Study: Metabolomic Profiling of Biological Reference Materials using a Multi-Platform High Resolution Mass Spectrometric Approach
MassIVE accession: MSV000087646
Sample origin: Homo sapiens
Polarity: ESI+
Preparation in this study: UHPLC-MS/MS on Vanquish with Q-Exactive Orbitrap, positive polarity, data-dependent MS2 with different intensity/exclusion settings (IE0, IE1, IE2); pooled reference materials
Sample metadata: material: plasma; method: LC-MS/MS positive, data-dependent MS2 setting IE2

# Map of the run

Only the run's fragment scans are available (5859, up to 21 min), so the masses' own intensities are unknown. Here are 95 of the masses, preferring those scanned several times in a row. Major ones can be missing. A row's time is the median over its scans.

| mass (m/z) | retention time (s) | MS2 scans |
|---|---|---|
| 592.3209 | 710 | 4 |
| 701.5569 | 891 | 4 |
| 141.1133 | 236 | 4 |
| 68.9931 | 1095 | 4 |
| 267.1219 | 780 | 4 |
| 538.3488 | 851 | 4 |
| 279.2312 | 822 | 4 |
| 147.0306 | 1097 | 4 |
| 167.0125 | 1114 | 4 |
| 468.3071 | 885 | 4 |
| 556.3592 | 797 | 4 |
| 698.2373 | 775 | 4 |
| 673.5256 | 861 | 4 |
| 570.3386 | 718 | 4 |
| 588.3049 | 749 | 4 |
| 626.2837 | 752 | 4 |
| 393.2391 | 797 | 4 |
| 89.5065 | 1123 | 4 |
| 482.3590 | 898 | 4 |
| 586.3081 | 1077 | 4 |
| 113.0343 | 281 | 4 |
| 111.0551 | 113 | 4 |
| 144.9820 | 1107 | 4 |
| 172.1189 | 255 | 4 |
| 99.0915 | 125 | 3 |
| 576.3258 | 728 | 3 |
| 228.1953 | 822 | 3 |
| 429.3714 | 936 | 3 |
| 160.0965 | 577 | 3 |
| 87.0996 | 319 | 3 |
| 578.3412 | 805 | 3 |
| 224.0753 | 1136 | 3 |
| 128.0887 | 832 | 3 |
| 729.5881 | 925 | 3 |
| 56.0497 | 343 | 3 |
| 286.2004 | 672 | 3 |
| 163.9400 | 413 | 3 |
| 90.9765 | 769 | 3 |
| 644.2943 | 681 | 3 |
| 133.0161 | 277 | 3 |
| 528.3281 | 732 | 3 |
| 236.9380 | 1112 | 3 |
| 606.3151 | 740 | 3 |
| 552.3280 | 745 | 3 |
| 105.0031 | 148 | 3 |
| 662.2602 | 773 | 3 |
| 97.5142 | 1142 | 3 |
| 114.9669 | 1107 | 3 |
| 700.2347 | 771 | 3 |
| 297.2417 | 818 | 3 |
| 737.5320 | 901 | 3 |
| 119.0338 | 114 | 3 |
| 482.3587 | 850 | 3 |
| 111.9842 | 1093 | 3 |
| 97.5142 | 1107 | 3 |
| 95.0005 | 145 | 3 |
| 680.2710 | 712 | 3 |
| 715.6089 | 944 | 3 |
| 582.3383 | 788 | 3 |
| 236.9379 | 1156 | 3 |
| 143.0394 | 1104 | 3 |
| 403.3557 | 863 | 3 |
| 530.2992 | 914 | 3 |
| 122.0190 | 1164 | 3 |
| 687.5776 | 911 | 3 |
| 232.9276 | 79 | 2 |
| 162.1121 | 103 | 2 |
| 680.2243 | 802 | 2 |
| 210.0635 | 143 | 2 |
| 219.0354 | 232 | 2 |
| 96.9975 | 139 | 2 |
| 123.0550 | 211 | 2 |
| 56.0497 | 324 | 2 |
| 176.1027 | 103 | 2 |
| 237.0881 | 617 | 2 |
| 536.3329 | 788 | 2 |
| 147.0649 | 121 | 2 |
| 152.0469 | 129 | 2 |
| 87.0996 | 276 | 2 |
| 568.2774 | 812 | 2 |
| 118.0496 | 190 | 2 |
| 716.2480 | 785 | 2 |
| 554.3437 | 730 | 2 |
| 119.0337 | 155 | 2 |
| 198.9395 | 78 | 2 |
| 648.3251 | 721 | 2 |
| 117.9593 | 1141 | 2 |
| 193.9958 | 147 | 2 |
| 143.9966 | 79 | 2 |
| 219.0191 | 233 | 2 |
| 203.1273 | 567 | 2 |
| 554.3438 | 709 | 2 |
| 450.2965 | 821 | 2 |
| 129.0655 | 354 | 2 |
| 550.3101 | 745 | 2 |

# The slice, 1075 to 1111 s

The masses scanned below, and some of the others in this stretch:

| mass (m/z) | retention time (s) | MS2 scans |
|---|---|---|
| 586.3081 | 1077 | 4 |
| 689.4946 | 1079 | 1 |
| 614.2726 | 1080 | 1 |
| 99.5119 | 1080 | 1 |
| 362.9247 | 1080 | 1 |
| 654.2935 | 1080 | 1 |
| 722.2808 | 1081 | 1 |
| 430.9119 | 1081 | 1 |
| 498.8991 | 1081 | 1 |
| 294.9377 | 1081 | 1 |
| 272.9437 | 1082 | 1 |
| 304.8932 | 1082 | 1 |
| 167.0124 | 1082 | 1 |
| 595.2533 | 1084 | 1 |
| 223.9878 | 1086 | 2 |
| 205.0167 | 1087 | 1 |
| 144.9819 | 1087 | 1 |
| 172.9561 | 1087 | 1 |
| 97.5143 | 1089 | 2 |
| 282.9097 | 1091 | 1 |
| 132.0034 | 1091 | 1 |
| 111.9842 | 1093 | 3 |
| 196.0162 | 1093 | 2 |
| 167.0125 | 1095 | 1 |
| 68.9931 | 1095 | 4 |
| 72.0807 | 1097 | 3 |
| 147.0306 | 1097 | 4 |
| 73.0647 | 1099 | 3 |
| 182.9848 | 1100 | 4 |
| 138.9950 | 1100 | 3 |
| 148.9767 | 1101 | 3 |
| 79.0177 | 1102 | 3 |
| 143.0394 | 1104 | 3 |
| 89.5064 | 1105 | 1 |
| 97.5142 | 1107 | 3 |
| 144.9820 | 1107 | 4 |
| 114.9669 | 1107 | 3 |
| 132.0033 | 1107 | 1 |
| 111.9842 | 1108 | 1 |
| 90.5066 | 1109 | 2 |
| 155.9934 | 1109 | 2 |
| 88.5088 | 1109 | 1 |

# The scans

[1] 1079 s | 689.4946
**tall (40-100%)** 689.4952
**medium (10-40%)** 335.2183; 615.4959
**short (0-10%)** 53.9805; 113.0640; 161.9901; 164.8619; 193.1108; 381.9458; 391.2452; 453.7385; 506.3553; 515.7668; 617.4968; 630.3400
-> Tentative composition C39H70NaO8+. Estimated probability 0.65.
Peak formulas, by exact mass:
  m/z 689.4952 precursor
  m/z 617.4968 C35H69O8+ (loss of C4HNa)
  m/z 615.4959 C37H68NaO5+ (loss of C2H2O3)
  m/z 391.2452 C21H36NaO5+
  m/z 335.2183 C18H32NaO4+

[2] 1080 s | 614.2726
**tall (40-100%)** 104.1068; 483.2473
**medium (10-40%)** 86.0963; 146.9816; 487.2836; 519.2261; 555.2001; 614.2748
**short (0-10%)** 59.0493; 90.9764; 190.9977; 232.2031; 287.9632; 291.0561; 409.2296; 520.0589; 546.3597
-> Mass differences fit C3H9N to 555.2001. Low-mass fragments fit 104.1068 C5H14NO+, 86.0963 C5H12N+. Possible markers: 104.1068 (choline).

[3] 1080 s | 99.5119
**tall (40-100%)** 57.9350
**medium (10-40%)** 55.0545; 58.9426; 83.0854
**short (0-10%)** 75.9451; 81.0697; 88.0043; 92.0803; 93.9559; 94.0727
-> Unknown.

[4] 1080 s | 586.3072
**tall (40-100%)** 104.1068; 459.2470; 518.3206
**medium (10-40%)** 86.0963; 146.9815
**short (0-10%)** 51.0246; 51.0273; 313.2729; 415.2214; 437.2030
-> Low-mass fragments fit 104.1068 C5H14NO+, 86.0963 C5H12N+. Possible markers: 104.1068 (choline).

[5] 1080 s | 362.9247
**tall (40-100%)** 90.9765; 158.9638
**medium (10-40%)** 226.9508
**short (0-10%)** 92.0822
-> Likely salt cluster ion. Estimated probability 0.94.

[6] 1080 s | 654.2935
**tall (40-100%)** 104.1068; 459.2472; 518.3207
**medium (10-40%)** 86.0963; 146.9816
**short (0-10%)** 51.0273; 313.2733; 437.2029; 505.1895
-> Low-mass fragments fit 104.1068 C5H14NO+, 86.0963 C5H12N+. Possible markers: 104.1068 (choline).

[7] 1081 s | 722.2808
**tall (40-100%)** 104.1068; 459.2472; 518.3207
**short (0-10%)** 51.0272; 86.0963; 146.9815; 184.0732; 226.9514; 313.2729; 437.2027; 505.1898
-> Low-mass fragments fit 104.1068 C5H14NO+, 86.0963 C5H12N+. Possible markers: 104.1068 (choline).

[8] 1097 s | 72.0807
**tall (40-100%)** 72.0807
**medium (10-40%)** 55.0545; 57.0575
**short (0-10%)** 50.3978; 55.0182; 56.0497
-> Tentative composition C4H10N+. Estimated probability 0.87.
Peak formulas, by exact mass:
  m/z 72.0807 precursor
  m/z 56.0497 C3H6N+ (loss of CH4)
  m/z 55.0545 C4H7+ (loss of NH3)

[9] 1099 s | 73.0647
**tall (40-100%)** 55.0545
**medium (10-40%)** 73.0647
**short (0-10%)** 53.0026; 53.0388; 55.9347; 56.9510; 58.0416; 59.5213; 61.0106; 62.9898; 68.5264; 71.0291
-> Likely formula C4H8O ([M+H]+, ion C4H9O+). Estimated probability 0.95.
Ranked candidates for C4H8O [M+H]+:
  Butanone, CCC(C)=O (41%)
  2-methylpropanal, CC(C)C=O (11%)
  other (48%)
Peak formulas, by exact mass:
  m/z 73.0647 precursor
  m/z 55.0545 C4H7+ (loss of H2O)

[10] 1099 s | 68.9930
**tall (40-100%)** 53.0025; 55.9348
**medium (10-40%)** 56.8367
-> Likely inorganic or metal-containing ion. This scan alone may not settle the call. Estimated probability 0.78.

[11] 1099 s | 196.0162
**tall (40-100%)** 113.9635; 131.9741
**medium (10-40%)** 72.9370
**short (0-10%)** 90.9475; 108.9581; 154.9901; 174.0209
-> Likely inorganic or metal-containing ion. Estimated probability 0.80.

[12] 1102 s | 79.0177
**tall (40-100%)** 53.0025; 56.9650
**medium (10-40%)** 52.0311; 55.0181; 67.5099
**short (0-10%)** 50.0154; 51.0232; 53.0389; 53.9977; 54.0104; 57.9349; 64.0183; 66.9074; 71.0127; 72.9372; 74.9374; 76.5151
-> Ion formula C5H3O+; adduct and structure open. Possibly formed in the source.

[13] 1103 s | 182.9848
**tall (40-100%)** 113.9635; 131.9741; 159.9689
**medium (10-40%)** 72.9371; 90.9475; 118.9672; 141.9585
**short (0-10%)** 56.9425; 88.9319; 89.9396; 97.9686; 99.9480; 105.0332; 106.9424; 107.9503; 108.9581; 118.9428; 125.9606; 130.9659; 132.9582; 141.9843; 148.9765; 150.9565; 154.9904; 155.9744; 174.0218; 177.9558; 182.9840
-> Likely inorganic or metal-containing ion. Estimated probability 0.80.

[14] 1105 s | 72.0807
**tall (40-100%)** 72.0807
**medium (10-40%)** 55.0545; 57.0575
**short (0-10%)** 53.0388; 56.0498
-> Likely formula C4H9N ([M+H]+, ion C4H10N+). Estimated probability 0.92.
Ranked candidates:
  Pyrrolidine, C1CCNC1 as [M+H]+ (25%)
  1-amino-2-methylpropan-2-ol, CC(C)(O)CN as [M+H-H2O]+ (5%)
  other (70%)
Peak formulas, by exact mass:
  m/z 72.0807 precursor
  m/z 56.0498 C3H6N+ (loss of CH4)
  m/z 55.0545 C4H7+ (loss of NH3)

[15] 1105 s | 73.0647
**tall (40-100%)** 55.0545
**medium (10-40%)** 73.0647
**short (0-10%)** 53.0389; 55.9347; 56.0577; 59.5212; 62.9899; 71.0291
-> Likely formula C4H8O ([M+H]+, ion C4H9O+). Estimated probability 0.95. Likely class: Organooxygen compounds.
Ranked candidates for C4H8O [M+H]+:
  Butanone, CCC(C)=O (41%)
  2-methylpropanal, CC(C)C=O (11%)
  other (48%)
Peak formulas, by exact mass:
  m/z 73.0647 precursor
  m/z 55.0545 C4H7+ (loss of H2O)

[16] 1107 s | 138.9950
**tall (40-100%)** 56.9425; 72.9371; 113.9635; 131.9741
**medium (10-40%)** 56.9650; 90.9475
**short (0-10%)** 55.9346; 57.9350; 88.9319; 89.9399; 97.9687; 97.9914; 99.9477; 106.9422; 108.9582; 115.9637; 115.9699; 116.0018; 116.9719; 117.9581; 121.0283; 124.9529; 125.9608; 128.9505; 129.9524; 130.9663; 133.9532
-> Likely inorganic or metal-containing ion. Estimated probability 0.80.

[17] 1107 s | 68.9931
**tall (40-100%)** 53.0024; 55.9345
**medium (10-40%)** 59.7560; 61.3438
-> Likely inorganic or metal-containing ion. This scan alone may not settle the call. Estimated probability 0.78.

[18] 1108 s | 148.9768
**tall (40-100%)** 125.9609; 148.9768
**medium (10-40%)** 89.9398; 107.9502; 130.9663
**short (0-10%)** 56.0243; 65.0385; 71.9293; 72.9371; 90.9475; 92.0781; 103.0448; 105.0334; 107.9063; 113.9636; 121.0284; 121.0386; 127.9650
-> Likely inorganic or metal-containing ion. Estimated probability 0.80.

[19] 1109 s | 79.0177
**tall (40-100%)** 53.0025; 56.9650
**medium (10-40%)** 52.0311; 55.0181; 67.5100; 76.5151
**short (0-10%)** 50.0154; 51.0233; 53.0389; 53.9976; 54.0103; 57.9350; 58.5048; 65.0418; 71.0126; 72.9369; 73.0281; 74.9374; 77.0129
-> Ion formula C5H3O+; adduct and structure open. Possibly formed in the source.

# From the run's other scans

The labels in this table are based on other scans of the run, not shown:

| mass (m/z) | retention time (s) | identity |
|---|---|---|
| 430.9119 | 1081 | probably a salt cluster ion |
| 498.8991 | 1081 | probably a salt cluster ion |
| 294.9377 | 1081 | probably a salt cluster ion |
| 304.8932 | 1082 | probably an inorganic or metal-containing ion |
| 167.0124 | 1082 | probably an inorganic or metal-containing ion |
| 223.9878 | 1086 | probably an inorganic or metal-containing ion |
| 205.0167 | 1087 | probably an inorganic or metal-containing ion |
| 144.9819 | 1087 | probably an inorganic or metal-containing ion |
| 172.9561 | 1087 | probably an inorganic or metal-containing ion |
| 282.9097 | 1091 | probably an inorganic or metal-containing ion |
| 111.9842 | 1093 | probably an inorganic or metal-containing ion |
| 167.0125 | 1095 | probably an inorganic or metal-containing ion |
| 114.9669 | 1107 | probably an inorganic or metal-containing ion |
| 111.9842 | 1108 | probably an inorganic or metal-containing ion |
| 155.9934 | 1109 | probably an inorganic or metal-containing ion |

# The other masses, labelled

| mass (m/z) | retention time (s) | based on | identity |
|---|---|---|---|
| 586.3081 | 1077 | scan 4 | unknown |
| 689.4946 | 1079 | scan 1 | tentatively C39H70NaO8+ |
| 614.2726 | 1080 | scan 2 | unknown |
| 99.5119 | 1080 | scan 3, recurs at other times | unknown (perhaps background, or a peak's tail) |
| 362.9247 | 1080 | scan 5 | probably a salt cluster ion |
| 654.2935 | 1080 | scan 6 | unknown |
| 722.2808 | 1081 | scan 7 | unknown |
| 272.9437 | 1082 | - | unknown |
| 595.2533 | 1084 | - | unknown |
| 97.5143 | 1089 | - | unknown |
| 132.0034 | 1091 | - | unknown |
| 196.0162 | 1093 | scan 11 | probably an inorganic or metal-containing ion |
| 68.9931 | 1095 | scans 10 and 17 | probably an inorganic or metal-containing ion |
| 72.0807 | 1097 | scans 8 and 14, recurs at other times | probably C4H9N [M+H]+ (perhaps background, or a peak's tail) |
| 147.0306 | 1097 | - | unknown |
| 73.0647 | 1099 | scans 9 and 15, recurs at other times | probably C4H8O [M+H]+ (perhaps background, or a peak's tail) |
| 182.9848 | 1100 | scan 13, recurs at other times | probably an inorganic or metal-containing ion (perhaps background, or a peak's tail) |
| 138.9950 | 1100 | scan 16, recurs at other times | probably an inorganic or metal-containing ion (perhaps background, or a peak's tail) |
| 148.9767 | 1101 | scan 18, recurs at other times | probably an inorganic or metal-containing ion (perhaps background, or a peak's tail) |
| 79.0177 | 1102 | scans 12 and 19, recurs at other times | probably C5H3O+ (perhaps background, or a peak's tail) |
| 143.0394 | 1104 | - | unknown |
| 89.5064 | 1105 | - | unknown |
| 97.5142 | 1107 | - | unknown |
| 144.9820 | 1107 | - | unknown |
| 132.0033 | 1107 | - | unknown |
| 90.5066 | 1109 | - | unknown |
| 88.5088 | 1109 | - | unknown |